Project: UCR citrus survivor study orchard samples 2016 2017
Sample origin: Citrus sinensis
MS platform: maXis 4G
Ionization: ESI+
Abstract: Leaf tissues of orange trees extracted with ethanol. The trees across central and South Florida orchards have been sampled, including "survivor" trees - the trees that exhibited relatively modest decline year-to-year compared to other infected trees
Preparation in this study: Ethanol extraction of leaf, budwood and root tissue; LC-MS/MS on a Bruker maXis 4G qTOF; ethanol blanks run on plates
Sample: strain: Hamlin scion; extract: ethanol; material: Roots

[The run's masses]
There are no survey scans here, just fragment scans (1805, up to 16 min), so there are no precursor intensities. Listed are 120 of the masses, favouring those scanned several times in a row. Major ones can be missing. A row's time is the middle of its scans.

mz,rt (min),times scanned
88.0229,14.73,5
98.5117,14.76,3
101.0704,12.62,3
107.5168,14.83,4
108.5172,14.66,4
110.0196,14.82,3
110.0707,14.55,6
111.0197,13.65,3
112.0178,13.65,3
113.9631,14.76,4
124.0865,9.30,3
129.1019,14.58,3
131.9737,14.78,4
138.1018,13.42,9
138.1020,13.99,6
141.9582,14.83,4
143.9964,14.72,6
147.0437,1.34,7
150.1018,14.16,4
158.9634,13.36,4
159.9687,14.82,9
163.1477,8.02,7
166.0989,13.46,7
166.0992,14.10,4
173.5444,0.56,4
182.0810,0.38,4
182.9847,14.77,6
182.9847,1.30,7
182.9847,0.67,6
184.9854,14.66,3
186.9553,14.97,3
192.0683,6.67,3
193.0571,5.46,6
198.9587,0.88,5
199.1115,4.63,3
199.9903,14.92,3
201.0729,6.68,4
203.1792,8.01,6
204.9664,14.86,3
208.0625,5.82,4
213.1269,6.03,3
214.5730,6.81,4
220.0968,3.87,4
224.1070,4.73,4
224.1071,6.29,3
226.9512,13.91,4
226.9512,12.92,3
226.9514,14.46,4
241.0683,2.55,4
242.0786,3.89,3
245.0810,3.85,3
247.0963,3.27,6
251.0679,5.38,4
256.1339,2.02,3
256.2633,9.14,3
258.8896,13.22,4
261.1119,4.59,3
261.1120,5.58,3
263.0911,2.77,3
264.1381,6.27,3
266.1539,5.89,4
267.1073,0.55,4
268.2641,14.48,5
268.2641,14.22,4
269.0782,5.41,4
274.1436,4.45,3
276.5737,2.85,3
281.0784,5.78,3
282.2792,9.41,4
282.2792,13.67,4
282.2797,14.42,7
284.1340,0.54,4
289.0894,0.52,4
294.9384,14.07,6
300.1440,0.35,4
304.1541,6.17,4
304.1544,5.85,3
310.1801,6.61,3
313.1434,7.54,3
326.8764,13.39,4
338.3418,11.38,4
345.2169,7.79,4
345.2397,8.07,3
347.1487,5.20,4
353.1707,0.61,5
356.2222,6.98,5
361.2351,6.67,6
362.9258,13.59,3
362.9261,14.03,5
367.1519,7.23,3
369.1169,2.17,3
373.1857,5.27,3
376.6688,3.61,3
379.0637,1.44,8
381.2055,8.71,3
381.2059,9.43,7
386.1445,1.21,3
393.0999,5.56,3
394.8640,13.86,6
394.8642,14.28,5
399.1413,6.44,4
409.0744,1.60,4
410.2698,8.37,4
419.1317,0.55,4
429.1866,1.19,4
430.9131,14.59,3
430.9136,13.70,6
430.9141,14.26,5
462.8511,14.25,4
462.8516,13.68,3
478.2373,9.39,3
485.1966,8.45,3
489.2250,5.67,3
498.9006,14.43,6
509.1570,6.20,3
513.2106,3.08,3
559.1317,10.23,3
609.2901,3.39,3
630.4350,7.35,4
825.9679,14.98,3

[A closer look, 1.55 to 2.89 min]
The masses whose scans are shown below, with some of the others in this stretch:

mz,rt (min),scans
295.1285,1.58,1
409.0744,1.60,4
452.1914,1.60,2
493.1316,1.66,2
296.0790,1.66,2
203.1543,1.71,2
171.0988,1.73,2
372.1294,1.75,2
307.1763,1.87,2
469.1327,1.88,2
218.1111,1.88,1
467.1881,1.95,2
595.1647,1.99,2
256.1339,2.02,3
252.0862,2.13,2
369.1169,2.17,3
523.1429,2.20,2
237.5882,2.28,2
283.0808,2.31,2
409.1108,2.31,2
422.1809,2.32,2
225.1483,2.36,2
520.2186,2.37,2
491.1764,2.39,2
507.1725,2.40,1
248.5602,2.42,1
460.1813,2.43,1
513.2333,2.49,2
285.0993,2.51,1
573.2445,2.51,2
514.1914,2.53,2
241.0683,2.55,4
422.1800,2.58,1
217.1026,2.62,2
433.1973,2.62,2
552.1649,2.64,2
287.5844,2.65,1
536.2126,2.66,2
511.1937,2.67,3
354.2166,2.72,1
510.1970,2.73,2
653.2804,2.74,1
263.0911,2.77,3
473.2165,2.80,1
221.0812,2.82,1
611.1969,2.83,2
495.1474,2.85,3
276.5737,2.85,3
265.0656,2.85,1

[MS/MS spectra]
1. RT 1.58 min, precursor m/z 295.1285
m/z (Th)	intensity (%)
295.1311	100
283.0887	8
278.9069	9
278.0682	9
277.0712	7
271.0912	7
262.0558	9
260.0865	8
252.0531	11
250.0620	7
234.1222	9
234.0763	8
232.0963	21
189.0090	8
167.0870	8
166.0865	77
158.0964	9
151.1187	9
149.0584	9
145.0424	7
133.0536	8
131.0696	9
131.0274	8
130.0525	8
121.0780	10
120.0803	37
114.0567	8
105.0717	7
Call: Precursor loses C5H7NO3 to 166.0865. Small ions: 158.0964 C11H12N+, 120.0803 C8H10N+. Possible markers: 120.0803 (phenylalanine immonium). Formula candidates: C14H19N2O5+, score 0.36. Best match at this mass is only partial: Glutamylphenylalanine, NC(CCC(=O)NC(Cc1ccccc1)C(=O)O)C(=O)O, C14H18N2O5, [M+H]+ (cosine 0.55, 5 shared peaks).

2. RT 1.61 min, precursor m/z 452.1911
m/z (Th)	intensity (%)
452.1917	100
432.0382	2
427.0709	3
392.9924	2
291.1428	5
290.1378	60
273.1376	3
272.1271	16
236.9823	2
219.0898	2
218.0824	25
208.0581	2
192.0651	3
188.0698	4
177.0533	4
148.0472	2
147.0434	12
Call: Likely formula C22H29NO9 ([M+H]+, ion C22H30NO9+).
Annotated peaks:
- 147.0434 = C9H7O2+
- 177.0533 = C10H9O3+
- 188.0698 = C11H10NO2+
- 192.0651 = C10H10NO3+
- 218.0824 = C12H12NO3+
- 272.1271 = C16H18NO3+ (C6H12O6 lost)
- 290.1378 = C16H20NO4+ (C6H10O5 lost)
- 452.1917 = C22H30NO9+ precursor

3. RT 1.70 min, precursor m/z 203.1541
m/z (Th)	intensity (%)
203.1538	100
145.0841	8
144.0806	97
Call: The ion is C13H19N2+.
Annotated peaks:
- 144.0806 = C10H10N+ (C3H9N lost)
- 203.1538 = C13H19N2+ precursor

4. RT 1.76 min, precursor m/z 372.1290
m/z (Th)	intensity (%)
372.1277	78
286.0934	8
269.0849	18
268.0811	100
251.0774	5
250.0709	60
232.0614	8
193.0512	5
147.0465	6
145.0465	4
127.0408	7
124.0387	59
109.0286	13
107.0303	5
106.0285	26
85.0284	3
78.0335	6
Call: Likely formula C16H21NO9 ([M+H]+, ion C16H22NO9+).
Possible structures for C16H21NO9 [M+H]+ (probability):
- CC(C)(OC1OC(COC(=O)c2cccnc2)C(O)C(O)C1O)C(=O)O (in silico) (13%)
- not listed (87%)
Annotated peaks:
- 78.0335 = C5H4N+
- 106.0285 = C6H4NO+
- 109.0286 = C6H5O2+
- 124.0387 = C6H6NO2+
- 250.0709 = C12H12NO5+ (C4H10O4 lost)
- 268.0811 = C12H14NO6+ (C4H8O3 lost)
- 286.0934 = C12H16NO7+ (C4H6O2 lost)
- 372.1277 = C16H22NO9+ precursor

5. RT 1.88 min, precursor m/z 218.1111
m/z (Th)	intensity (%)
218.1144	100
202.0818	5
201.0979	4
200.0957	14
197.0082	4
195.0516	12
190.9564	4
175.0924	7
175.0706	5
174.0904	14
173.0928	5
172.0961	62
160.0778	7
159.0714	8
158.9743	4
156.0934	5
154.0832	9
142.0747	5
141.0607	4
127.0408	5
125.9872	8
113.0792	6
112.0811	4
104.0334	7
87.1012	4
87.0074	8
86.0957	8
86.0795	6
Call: Small ions: 104.0334 C3H6NO3+, 86.0957 C5H12N+. No confident formula. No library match.

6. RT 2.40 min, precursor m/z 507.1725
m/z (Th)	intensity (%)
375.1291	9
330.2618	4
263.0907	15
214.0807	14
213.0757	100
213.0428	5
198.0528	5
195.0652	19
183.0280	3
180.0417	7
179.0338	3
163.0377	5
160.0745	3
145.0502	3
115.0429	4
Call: Likely formula C21H30O14 ([M+H]+, ion C21H31O14+).
Annotated peaks:
- 163.0377 = C9H7O3+
- 195.0652 = C10H11O4+
- 213.0757 = C10H13O5+
- 263.0907 = C14H15O5+
- 375.1291 = C16H23O10+ (C5H8O4 lost)

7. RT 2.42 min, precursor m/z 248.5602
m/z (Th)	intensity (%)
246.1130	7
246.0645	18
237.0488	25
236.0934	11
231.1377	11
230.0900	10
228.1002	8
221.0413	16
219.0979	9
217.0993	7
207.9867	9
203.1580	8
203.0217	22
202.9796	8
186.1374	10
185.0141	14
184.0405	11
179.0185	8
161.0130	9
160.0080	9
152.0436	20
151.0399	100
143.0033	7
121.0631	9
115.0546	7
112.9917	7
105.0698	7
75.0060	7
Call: No confident formula. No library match.

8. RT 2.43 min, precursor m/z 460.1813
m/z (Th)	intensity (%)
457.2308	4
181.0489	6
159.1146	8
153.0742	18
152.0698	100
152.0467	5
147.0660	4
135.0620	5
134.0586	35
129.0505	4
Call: Likely formula C20H29NO11 ([M+H]+, ion C20H30NO11+).
Annotated peaks:
- 134.0586 = C8H8NO+
- 152.0698 = C8H10NO2+
- 181.0489 = C9H9O4+

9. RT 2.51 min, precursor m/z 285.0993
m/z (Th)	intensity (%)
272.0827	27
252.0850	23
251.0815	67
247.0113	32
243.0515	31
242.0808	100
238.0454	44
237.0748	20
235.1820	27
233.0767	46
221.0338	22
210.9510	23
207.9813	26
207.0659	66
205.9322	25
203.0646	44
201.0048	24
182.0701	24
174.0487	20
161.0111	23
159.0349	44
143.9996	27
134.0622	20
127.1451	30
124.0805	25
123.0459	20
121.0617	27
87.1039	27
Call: Precursor loses C3H6 to 243.0515, C6H10O5 to 123.0459. No confident formula. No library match.

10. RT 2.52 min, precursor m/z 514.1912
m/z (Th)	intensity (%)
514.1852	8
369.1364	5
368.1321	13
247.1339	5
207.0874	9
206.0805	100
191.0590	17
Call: Likely formula C23H31NO12 ([M+H]+, ion C23H32NO12+).
Possible structures for C23H31NO12 [M+H]+ (probability):
- COc1cc(=O)n(C)c2c(OC3OC(COC4OC(C)C(O)C(O)C4O)C(O)C(O)C3O)cccc12 (in silico) (14%)
- not listed (86%)
Annotated peaks:
- 206.0805 = C11H12NO3+
- 207.0874 = C8H15O6+
- 247.1339 = C15H19O3+
- 368.1321 = C17H22NO8+ (C6H10O4 lost)
- 514.1852 = C23H32NO12+ precursor

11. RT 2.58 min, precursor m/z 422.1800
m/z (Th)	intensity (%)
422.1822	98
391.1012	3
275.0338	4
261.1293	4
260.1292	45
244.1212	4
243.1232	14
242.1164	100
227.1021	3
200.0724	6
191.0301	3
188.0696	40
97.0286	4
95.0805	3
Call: Likely formula C21H27NO8 ([M+H]+, ion C21H28NO8+). Class: Quinolines and derivatives.
Annotated peaks:
- 97.0286 = C5H5O2+
- 188.0696 = C11H10NO2+
- 242.1164 = C15H16NO2+ (C6H12O6 lost)
- 243.1232 = C12H19O5+ (C9H9NO3 lost)
- 260.1292 = C15H18NO3+ (C6H10O5 lost)
- 422.1822 = C21H28NO8+ precursor

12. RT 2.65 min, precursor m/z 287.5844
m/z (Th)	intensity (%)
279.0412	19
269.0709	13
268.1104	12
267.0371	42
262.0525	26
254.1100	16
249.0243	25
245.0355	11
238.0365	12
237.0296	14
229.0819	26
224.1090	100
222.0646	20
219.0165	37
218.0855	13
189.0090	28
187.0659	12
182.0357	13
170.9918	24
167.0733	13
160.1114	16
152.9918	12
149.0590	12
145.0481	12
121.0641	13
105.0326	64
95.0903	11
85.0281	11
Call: Small ions: 85.0281 C4H5O2+. No confident formula. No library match.

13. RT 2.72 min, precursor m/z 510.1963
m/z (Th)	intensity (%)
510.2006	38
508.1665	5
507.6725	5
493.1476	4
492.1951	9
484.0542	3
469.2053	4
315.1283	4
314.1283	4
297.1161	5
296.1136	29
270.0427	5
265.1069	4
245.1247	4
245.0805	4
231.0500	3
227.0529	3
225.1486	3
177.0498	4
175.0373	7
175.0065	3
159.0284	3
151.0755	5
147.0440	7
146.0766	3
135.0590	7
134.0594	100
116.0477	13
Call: Likely formula C24H31NO11 ([M+H]+, ion C24H32NO11+). This scan alone may not settle the call.
Annotated peaks:
- 116.0477 = C8H6N+
- 134.0594 = C8H8NO+
- 147.0440 = C9H7O2+
- 151.0755 = C9H11O2+
- 175.0373 = C10H7O3+
- 245.0805 = C14H13O4+
- 265.1069 = C14H17O5+
- 270.0427 = C7H12NO10+
- 296.1136 = C14H18NO6+
- 510.2006 = C24H32NO11+ precursor

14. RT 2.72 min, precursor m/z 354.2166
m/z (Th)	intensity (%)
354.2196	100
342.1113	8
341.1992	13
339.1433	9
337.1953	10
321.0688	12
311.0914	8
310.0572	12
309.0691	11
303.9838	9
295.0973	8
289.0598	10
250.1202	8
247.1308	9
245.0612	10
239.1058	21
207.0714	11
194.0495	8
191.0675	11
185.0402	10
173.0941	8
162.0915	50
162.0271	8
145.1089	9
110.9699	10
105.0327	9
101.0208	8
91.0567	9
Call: Tentative composition C21H28N3O2+. This scan alone may not settle the call.

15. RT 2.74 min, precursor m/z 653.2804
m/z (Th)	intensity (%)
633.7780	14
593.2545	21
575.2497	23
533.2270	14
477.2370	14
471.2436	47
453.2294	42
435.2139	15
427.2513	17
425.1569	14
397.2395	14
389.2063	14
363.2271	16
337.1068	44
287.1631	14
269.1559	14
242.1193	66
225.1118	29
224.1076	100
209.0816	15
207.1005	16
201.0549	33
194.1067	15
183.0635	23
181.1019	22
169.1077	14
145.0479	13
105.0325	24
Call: C36H40F3N2O6+ fits the precursor's mass; [M+H]+ of C36H39F3N2O6. Structure not assigned.
Annotated peaks:
- 105.0325 = C7H5O+

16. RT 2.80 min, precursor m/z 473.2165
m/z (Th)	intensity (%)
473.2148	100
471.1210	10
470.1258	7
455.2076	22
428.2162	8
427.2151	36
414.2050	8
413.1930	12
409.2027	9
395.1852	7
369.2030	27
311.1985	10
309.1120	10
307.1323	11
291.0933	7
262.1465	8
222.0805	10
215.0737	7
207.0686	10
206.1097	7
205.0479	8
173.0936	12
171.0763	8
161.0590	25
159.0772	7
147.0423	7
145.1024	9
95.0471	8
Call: Tentative composition C26H33O8+.

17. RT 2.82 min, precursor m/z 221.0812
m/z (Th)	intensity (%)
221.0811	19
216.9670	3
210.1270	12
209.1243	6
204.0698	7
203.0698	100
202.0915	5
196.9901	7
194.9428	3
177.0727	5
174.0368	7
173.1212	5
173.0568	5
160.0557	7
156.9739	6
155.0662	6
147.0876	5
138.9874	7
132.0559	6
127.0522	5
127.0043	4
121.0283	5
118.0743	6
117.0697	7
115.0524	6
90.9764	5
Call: Likely formula C12H12O4 ([M+H]+, ion C12H13O4+).
Annotated peaks:
- 115.0524 = C9H7+ (C3H6O4 lost)
- 117.0697 = C9H9+ (C3H4O4 lost)
- 121.0283 = C7H5O2+ (C5H8O2 lost)
- 203.0698 = C12H11O3+ (H2O lost)
- 221.0811 = C12H13O4+ precursor

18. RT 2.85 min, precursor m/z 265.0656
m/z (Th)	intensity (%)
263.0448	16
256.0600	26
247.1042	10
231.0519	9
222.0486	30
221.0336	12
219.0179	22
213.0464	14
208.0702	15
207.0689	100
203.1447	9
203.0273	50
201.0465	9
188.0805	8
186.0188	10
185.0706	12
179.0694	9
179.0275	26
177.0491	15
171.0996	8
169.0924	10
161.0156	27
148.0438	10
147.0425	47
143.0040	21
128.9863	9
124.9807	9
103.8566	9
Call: Formula candidates: C12H13N2O3S+, score 0.08. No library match.

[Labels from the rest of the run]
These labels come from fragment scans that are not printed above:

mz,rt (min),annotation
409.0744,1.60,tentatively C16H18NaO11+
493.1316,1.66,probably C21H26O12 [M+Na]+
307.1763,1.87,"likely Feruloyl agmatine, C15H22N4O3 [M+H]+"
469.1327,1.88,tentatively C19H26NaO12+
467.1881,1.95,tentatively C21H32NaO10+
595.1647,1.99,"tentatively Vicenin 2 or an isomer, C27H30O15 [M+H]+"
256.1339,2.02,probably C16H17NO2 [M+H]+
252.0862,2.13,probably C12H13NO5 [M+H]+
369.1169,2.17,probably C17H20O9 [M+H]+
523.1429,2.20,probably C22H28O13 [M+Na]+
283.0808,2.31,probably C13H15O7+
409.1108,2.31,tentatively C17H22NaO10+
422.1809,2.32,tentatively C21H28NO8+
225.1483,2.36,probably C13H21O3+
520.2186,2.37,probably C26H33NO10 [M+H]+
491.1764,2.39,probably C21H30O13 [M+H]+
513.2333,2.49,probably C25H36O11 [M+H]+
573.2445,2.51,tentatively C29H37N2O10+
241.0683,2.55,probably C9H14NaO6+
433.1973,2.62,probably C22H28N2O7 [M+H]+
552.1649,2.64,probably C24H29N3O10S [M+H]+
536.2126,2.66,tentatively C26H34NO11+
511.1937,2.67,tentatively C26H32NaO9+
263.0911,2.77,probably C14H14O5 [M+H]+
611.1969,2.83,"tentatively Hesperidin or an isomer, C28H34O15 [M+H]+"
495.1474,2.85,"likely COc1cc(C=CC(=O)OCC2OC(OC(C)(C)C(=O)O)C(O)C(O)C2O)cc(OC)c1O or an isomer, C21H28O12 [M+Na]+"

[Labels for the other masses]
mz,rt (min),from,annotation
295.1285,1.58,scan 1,unlabelled
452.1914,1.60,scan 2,probably C22H29NO9 [M+H]+
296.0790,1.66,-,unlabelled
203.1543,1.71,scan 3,C13H19N2+
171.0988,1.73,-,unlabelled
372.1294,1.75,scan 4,probably C16H21NO9 [M+H]+
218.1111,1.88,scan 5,unlabelled
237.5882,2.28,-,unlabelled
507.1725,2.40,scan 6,probably C21H30O14 [M+H]+
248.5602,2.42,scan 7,unlabelled
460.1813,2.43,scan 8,probably C20H29NO11 [M+H]+
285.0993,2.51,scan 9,unlabelled
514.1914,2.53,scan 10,probably C23H31NO12 [M+H]+
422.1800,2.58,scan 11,probably C21H27NO8 [M+H]+
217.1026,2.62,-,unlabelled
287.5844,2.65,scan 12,unlabelled
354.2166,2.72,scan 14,tentatively C21H28N3O2+
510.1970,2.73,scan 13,probably C24H31NO11 [M+H]+
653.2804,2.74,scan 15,probably C36H39F3N2O6 [M+H]+
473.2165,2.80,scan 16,tentatively C26H33O8+
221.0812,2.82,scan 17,probably C12H12O4 [M+H]+
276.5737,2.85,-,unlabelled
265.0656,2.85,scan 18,unlabelled